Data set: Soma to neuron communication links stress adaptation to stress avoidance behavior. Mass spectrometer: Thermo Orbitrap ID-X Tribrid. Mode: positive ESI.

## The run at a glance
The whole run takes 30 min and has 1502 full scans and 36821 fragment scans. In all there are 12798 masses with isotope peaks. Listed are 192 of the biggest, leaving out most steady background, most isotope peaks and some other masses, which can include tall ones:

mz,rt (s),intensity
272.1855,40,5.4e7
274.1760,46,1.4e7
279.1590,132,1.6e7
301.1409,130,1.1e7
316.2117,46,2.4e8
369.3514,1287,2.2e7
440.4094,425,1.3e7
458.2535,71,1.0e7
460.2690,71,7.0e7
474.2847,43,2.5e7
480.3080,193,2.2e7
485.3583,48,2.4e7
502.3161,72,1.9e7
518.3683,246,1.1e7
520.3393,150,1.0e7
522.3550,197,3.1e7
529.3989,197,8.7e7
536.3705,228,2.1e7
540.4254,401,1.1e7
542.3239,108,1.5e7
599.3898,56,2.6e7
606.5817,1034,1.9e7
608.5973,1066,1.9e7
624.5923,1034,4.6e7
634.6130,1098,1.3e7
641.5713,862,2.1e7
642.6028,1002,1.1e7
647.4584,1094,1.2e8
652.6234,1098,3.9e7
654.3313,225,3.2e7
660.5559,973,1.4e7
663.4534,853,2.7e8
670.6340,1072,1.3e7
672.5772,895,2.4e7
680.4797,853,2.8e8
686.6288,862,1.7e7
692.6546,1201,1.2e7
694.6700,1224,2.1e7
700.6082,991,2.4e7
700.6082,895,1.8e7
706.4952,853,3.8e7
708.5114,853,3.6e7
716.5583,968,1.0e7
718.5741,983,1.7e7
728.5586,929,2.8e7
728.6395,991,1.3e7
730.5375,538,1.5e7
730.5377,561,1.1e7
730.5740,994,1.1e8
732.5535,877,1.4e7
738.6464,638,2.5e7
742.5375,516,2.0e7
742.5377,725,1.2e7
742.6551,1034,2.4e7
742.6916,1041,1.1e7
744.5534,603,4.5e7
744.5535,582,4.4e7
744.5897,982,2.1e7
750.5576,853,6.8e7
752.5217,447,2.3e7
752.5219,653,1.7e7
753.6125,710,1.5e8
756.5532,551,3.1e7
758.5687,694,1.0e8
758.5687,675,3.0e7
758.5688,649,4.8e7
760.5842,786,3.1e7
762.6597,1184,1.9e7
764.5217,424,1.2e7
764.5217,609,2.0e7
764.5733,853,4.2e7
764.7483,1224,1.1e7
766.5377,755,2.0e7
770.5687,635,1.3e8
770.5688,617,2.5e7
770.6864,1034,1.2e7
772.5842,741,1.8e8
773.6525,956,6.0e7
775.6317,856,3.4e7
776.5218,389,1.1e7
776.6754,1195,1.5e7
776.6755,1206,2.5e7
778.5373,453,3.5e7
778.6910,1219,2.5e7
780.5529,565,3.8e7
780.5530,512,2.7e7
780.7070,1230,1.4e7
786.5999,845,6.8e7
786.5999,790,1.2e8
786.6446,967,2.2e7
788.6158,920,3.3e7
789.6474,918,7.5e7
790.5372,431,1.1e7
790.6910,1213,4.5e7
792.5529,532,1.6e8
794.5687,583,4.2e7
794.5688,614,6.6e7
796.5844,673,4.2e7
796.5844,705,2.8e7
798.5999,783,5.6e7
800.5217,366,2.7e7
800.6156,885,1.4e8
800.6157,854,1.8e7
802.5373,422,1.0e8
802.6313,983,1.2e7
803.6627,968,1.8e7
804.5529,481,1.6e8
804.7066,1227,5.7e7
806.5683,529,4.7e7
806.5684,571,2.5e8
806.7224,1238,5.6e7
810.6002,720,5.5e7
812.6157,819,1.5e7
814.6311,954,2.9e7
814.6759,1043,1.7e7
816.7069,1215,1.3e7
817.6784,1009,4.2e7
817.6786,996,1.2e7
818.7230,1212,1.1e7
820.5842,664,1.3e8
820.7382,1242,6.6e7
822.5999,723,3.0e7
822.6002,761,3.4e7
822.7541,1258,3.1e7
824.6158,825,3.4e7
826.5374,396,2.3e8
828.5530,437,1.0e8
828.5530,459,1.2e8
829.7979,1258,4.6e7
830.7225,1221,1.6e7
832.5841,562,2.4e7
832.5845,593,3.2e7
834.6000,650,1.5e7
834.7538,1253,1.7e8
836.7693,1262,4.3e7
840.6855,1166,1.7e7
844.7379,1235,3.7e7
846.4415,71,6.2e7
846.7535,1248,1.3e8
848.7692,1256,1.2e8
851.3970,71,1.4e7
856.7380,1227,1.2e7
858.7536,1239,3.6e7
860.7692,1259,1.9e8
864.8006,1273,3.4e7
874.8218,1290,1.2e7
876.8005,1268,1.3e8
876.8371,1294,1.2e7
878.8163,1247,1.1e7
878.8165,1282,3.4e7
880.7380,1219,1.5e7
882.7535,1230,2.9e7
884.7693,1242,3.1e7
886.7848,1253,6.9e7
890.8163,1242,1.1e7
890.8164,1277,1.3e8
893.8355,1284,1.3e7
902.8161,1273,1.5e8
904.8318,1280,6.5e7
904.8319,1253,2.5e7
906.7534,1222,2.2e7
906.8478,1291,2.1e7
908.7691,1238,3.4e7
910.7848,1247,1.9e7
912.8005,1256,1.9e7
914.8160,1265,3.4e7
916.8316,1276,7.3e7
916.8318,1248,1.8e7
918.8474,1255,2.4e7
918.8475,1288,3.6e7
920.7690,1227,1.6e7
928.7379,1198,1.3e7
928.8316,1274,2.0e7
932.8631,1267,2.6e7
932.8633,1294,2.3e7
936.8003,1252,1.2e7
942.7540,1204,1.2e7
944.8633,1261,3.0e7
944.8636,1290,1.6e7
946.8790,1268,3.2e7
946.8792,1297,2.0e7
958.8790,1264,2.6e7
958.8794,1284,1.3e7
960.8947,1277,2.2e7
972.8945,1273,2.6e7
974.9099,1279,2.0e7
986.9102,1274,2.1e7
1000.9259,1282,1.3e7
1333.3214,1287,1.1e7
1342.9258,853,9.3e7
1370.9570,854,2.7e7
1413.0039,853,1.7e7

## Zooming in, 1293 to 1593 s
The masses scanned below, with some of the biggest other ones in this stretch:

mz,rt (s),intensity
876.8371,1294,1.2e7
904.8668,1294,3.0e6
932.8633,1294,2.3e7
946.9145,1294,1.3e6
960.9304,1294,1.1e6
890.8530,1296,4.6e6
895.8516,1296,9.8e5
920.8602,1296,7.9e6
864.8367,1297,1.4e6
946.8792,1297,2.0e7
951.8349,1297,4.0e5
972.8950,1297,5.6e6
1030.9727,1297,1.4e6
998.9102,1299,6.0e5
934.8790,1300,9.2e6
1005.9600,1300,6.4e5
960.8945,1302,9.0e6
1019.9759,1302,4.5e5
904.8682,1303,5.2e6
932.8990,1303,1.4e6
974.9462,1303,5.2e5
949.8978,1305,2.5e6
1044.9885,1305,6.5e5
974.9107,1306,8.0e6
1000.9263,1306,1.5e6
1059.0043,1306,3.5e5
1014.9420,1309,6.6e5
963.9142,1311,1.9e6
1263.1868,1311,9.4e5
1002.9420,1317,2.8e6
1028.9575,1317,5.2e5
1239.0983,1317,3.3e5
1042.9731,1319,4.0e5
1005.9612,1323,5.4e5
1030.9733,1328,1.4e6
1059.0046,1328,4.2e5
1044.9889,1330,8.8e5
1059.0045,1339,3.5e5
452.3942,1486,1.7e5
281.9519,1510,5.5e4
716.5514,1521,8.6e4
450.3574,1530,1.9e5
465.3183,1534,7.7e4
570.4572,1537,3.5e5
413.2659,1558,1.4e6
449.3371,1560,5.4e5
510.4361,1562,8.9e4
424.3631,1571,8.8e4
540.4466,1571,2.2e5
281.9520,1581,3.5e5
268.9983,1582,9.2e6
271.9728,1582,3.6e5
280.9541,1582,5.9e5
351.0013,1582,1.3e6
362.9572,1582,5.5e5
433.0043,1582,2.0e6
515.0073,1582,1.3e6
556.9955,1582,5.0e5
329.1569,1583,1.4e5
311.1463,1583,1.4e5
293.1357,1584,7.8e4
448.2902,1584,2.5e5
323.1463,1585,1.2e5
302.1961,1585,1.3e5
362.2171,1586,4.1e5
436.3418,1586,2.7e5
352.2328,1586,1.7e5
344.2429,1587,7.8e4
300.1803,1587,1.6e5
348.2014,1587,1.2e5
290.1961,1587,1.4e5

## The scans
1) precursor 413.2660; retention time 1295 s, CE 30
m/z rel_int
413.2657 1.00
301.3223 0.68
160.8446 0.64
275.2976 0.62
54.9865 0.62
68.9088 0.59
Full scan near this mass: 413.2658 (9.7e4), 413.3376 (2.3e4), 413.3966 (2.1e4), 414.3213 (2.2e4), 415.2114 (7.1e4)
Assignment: Ion formula probably C24H38NaO4+. A better scan would help confirm this. Much of the strong signal is not assigned to this ion.

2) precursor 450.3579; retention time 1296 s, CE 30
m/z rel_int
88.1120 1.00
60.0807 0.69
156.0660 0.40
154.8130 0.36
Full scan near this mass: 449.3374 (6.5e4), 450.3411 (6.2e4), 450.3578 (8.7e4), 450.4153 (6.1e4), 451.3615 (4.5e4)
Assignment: Composition C27H48NO4+; not identified further. A better scan would help confirm this. The spectrum may be mixed.
Peak formulas, by exact mass:
- 156.0660 C7H10NO3+
- 88.1120 C5H14N+
- 60.0807 C3H10N+

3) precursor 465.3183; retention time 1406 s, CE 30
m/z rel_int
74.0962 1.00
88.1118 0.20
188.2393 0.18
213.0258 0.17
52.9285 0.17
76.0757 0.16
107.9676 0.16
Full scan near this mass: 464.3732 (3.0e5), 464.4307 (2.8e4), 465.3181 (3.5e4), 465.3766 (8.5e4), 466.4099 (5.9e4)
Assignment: Composition C25H46NaO6+; not identified further. Another ion of the same compound would help confirm this. Much of the strong signal is not assigned to this ion. The spectrum may be mixed.

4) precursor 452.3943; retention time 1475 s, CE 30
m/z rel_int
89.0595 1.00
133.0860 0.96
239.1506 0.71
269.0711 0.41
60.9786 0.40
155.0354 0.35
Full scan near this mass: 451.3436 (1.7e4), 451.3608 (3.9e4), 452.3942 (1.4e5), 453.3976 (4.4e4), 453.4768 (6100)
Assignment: Ion C24H54NO6+, likely [M+NH4]+ of C24H50O6; structure open. Likely class: Organooxygen compounds.

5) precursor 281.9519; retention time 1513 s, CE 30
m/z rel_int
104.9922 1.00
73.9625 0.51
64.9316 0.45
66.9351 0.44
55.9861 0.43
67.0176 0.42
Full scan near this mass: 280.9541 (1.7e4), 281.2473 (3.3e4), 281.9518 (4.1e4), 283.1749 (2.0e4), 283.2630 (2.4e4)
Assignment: Likely inorganic or metal-containing ion. The spectrum may be mixed.

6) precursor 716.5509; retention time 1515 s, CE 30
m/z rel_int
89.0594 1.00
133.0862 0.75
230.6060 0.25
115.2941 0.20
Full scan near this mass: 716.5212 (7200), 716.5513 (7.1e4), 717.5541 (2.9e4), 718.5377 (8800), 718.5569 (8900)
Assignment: Ion formula probably C36H78NO12+.
Peak formulas, by exact mass:
- 133.0862 C6H13O3+
- 89.0594 C4H9O2+

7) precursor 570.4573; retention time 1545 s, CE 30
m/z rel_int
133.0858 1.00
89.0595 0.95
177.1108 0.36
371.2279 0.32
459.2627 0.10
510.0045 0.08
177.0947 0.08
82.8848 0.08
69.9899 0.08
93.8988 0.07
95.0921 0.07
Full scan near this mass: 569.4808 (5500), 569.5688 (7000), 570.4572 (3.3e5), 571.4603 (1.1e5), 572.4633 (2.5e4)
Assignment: Ion formula probably C29H64NO9+. The call may need more than this one scan.
Peak formulas, by exact mass:
- 177.1108 C8H17O4+
- 133.0858 C6H13O3+
- 89.0595 C4H9O2+

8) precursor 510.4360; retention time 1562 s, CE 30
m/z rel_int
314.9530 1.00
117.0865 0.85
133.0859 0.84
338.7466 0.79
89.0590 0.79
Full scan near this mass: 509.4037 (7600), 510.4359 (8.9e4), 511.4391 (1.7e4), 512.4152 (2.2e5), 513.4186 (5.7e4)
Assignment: Ion formula probably C27H60NO7+. The call may need more than this one scan. Much of the strong signal is not assigned to this ion.

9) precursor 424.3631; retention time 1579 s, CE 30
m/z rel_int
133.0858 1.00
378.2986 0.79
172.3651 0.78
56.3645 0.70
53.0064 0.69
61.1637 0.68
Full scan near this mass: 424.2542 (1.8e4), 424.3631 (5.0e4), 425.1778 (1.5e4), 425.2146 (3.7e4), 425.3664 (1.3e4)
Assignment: [M+NH4]+ of C22H46O6; probably Laureth-5, CCCCCCCCCCCCOCCOCCOCCOCCOCCO or a near isomer. Much of the strong signal is not assigned to this ion.

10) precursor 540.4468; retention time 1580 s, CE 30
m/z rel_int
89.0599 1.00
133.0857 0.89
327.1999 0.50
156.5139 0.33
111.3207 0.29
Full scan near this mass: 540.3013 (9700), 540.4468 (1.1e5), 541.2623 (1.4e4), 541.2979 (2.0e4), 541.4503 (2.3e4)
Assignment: Tentatively CCCCCCCCCCCCCCOCCOCCOCCOCCOCCOCCOCCO or a related isomer (C28H58O8, [M+NH4]+). Likely class: Organooxygen compounds.
Peak formulas, by exact mass:
- 327.1999 C14H31O8+

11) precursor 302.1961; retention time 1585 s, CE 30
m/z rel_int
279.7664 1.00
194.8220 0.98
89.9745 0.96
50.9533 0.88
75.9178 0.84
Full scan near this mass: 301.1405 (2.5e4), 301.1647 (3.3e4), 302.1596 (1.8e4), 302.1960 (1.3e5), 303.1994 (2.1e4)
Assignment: Ion formula probably C15H28NO5+. A better scan would help confirm this. Much of the strong signal is not assigned to this ion.

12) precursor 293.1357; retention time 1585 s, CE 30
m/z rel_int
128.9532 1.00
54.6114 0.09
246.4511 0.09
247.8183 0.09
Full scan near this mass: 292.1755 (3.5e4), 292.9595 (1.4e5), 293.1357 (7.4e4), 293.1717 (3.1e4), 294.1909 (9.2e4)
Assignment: Ion formula probably C14H22NaO5+. Another ion of the same compound would help confirm this. Much of the strong signal is not assigned to this ion. The spectrum may be mixed.

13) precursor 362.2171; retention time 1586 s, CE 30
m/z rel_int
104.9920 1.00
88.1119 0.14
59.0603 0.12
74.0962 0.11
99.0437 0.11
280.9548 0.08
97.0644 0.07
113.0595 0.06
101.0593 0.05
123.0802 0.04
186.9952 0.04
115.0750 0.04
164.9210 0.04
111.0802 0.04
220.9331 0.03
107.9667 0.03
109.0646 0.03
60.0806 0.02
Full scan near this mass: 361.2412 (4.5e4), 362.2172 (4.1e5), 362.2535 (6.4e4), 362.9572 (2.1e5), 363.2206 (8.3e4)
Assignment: Ion formula probably C17H32NO7+. Much of the strong signal is not assigned to this ion.

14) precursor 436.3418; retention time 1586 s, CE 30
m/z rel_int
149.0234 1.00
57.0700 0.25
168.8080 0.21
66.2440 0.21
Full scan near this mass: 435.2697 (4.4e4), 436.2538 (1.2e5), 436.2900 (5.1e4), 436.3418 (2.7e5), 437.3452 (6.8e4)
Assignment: Composition C26H46NO4+; not identified further. Likely class: Benzene and substituted derivatives.
Chance of each structure for C26H42O4 [M+NH4]+:
- Diisononyl phthalate, CC(C)CCCCCCOC(=O)c1ccccc1C(=O)OCCCCCCC(C)C, p=0.26
- Octyl decyl phthalate, CCCCCCCCCCOC(=O)c1ccccc1C(=O)OCCCCCCCC, p=0.04
- Dinonyl phthalate, CCCCCCCCCOC(=O)c1ccccc1C(=O)OCCCCCCCCC, p=0.03
- none of these, p=0.67
Peak formulas, by exact mass:
- 149.0234 C8H5O3+
- 57.0700 C4H9+

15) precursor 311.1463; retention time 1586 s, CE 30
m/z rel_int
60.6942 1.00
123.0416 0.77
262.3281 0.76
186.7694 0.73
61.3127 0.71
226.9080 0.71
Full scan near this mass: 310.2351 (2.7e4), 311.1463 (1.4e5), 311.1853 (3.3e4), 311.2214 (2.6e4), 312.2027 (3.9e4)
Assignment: Ion formula probably C14H24NaO6+. A better scan would help confirm this. Much of the strong signal is not assigned to this ion.

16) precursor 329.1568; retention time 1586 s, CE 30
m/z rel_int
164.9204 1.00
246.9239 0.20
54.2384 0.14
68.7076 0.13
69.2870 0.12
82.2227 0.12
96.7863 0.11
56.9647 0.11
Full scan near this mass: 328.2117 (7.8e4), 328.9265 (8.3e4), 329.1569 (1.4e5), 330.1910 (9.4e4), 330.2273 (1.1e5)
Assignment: Ion formula probably C14H26NaO7+. Another ion of the same compound would help confirm this. Much of the strong signal is not assigned to this ion. The spectrum may be mixed.

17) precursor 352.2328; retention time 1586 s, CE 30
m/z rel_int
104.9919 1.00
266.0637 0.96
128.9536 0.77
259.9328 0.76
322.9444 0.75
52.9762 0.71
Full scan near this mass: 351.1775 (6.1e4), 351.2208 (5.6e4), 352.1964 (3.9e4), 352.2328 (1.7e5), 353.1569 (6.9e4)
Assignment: Ion formula probably C16H34NO7+. Another ion of the same compound would help confirm this. Much of the strong signal is not assigned to this ion.

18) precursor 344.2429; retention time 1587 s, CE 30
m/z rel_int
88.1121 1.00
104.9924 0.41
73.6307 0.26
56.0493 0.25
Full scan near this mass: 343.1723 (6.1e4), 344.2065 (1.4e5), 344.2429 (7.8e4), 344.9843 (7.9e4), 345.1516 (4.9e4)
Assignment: Composition C18H34NO5+; not identified further. A better scan would help confirm this. The spectrum may be mixed.
Peak formulas, by exact mass:
- 88.1121 C5H14N+
- 56.0493 C3H6N+

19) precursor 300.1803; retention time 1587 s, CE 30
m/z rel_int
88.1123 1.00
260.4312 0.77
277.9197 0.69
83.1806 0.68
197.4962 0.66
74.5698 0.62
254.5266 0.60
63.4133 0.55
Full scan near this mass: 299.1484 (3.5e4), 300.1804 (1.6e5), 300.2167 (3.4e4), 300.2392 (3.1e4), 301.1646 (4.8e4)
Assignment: Ion formula probably C15H26NO5+. Another ion of the same compound would help confirm this. Much of the strong signal is not assigned to this ion.

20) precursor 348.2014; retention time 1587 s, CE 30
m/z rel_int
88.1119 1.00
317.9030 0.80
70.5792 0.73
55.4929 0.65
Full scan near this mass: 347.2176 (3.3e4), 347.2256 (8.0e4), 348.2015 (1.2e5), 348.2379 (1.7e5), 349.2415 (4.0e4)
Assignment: Ion formula probably C16H30NO7+. Another ion of the same compound would help confirm this. Much of the strong signal is not assigned to this ion. The spectrum may be mixed.

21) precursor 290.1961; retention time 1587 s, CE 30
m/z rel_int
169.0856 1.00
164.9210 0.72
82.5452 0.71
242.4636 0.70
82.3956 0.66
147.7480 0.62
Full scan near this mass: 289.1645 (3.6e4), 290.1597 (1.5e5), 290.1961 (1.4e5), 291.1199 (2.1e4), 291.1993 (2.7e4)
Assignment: Ion formula probably C14H28NO5+. Another ion of the same compound would help confirm this. Much of the strong signal is not assigned to this ion. The spectrum may be mixed.

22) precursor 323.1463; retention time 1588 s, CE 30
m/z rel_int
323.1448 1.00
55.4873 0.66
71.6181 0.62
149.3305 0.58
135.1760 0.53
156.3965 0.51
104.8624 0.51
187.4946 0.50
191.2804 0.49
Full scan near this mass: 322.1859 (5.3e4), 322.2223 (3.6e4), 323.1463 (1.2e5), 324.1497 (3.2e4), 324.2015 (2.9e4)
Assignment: Composition C15H24NaO6+; not identified further. Another ion of the same compound would help confirm this. Much of the strong signal is not assigned to this ion.

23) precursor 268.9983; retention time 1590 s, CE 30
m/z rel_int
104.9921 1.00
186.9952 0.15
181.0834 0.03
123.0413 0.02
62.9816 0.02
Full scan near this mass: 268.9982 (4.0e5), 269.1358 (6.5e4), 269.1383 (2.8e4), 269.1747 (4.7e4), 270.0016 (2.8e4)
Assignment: Reads as salt cluster ion (C6H9O6Na4+). A better scan would help confirm this.

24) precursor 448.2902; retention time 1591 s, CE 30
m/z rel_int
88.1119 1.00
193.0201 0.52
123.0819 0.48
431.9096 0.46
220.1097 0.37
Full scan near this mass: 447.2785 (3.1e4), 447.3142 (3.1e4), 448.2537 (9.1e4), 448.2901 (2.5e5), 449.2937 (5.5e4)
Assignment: Composition C22H42NO8+; not identified further. A better scan would help confirm this.

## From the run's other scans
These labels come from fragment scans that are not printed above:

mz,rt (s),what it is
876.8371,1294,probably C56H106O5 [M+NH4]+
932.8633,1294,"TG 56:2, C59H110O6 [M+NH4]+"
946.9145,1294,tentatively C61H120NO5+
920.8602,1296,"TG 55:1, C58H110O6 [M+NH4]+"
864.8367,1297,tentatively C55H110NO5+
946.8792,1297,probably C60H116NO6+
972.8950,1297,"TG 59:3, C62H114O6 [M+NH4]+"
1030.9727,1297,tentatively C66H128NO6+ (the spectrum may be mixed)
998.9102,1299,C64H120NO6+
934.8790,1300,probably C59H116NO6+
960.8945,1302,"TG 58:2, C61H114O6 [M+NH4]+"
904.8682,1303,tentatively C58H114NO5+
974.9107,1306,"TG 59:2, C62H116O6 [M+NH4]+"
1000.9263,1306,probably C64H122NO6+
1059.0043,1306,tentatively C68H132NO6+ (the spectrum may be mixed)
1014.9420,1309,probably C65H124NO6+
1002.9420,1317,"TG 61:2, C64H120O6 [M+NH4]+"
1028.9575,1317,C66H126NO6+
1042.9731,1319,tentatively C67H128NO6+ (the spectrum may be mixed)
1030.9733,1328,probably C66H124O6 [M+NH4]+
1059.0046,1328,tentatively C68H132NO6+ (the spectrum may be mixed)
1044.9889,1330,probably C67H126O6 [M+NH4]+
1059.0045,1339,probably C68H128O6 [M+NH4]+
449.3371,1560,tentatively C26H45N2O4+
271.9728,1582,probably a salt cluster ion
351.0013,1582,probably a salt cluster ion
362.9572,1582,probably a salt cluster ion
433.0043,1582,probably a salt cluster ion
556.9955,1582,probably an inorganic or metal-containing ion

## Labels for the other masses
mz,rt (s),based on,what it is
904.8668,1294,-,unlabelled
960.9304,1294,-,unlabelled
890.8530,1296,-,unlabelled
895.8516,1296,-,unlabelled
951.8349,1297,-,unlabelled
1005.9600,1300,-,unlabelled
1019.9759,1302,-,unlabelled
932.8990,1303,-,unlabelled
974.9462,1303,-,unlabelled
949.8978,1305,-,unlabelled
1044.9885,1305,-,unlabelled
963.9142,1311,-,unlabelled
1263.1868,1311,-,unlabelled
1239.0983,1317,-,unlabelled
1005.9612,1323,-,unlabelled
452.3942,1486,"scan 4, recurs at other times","probably C24H50O6 [M+NH4]+ (perhaps background, or a peak's tail)"
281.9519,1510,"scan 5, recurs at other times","probably an inorganic or metal-containing ion (perhaps background, or a peak's tail)"
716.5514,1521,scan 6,tentatively C36H78NO12+
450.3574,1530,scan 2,probably C27H48NO4+ (the spectrum may be mixed)
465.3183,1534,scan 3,probably C25H46NaO6+ (the spectrum may be mixed)
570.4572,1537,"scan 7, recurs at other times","tentatively C29H64NO9+ (perhaps background, or a peak's tail)"
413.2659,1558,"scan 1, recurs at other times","tentatively C24H38NaO4+ (the spectrum may be mixed) (perhaps background, or a peak's tail)"
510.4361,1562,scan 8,tentatively C27H60NO7+ (the spectrum may be mixed)
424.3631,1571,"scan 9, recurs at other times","likely Laureth-5 or an isomer, C22H46O6 [M+NH4]+ (the spectrum may be mixed), usually a lab contaminant (perhaps background, or a peak's tail)"
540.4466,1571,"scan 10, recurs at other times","tentatively CCCCCCCCCCCCCCOCCOCCOCCOCCOCCOCCOCCO or an isomer, C28H58O8 [M+NH4]+, usually a lab contaminant (perhaps background, or a peak's tail)"
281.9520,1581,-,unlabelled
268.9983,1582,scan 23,probably a salt cluster ion
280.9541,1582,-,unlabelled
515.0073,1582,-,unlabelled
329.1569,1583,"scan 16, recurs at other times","tentatively C14H26NaO7+ (the spectrum may be mixed) (perhaps background, or a peak's tail)"
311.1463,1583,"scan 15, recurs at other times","tentatively C14H24NaO6+ (the spectrum may be mixed) (perhaps background, or a peak's tail)"
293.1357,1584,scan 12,tentatively C14H22NaO5+ (the spectrum may be mixed)
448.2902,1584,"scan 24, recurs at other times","probably C22H42NO8+ (perhaps background, or a peak's tail)"
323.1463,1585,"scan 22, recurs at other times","probably C15H24NaO6+ (the spectrum may be mixed) (perhaps background, or a peak's tail)"
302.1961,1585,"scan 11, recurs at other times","tentatively C15H28NO5+ (the spectrum may be mixed) (perhaps background, or a peak's tail)"
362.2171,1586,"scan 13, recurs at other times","tentatively C17H32NO7+ (the spectrum may be mixed) (perhaps background, or a peak's tail)"
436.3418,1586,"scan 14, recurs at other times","C26H46NO4+ (perhaps background, or a peak's tail)"
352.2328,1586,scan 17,tentatively C16H34NO7+ (the spectrum may be mixed)
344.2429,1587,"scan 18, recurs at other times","probably C18H34NO5+ (the spectrum may be mixed) (perhaps background, or a peak's tail)"
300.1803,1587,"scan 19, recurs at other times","tentatively C15H26NO5+ (the spectrum may be mixed) (perhaps background, or a peak's tail)"
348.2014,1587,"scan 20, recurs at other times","tentatively C16H30NO7+ (the spectrum may be mixed) (perhaps background, or a peak's tail)"
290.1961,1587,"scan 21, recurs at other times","tentatively C14H28NO5+ (the spectrum may be mixed) (perhaps background, or a peak's tail)"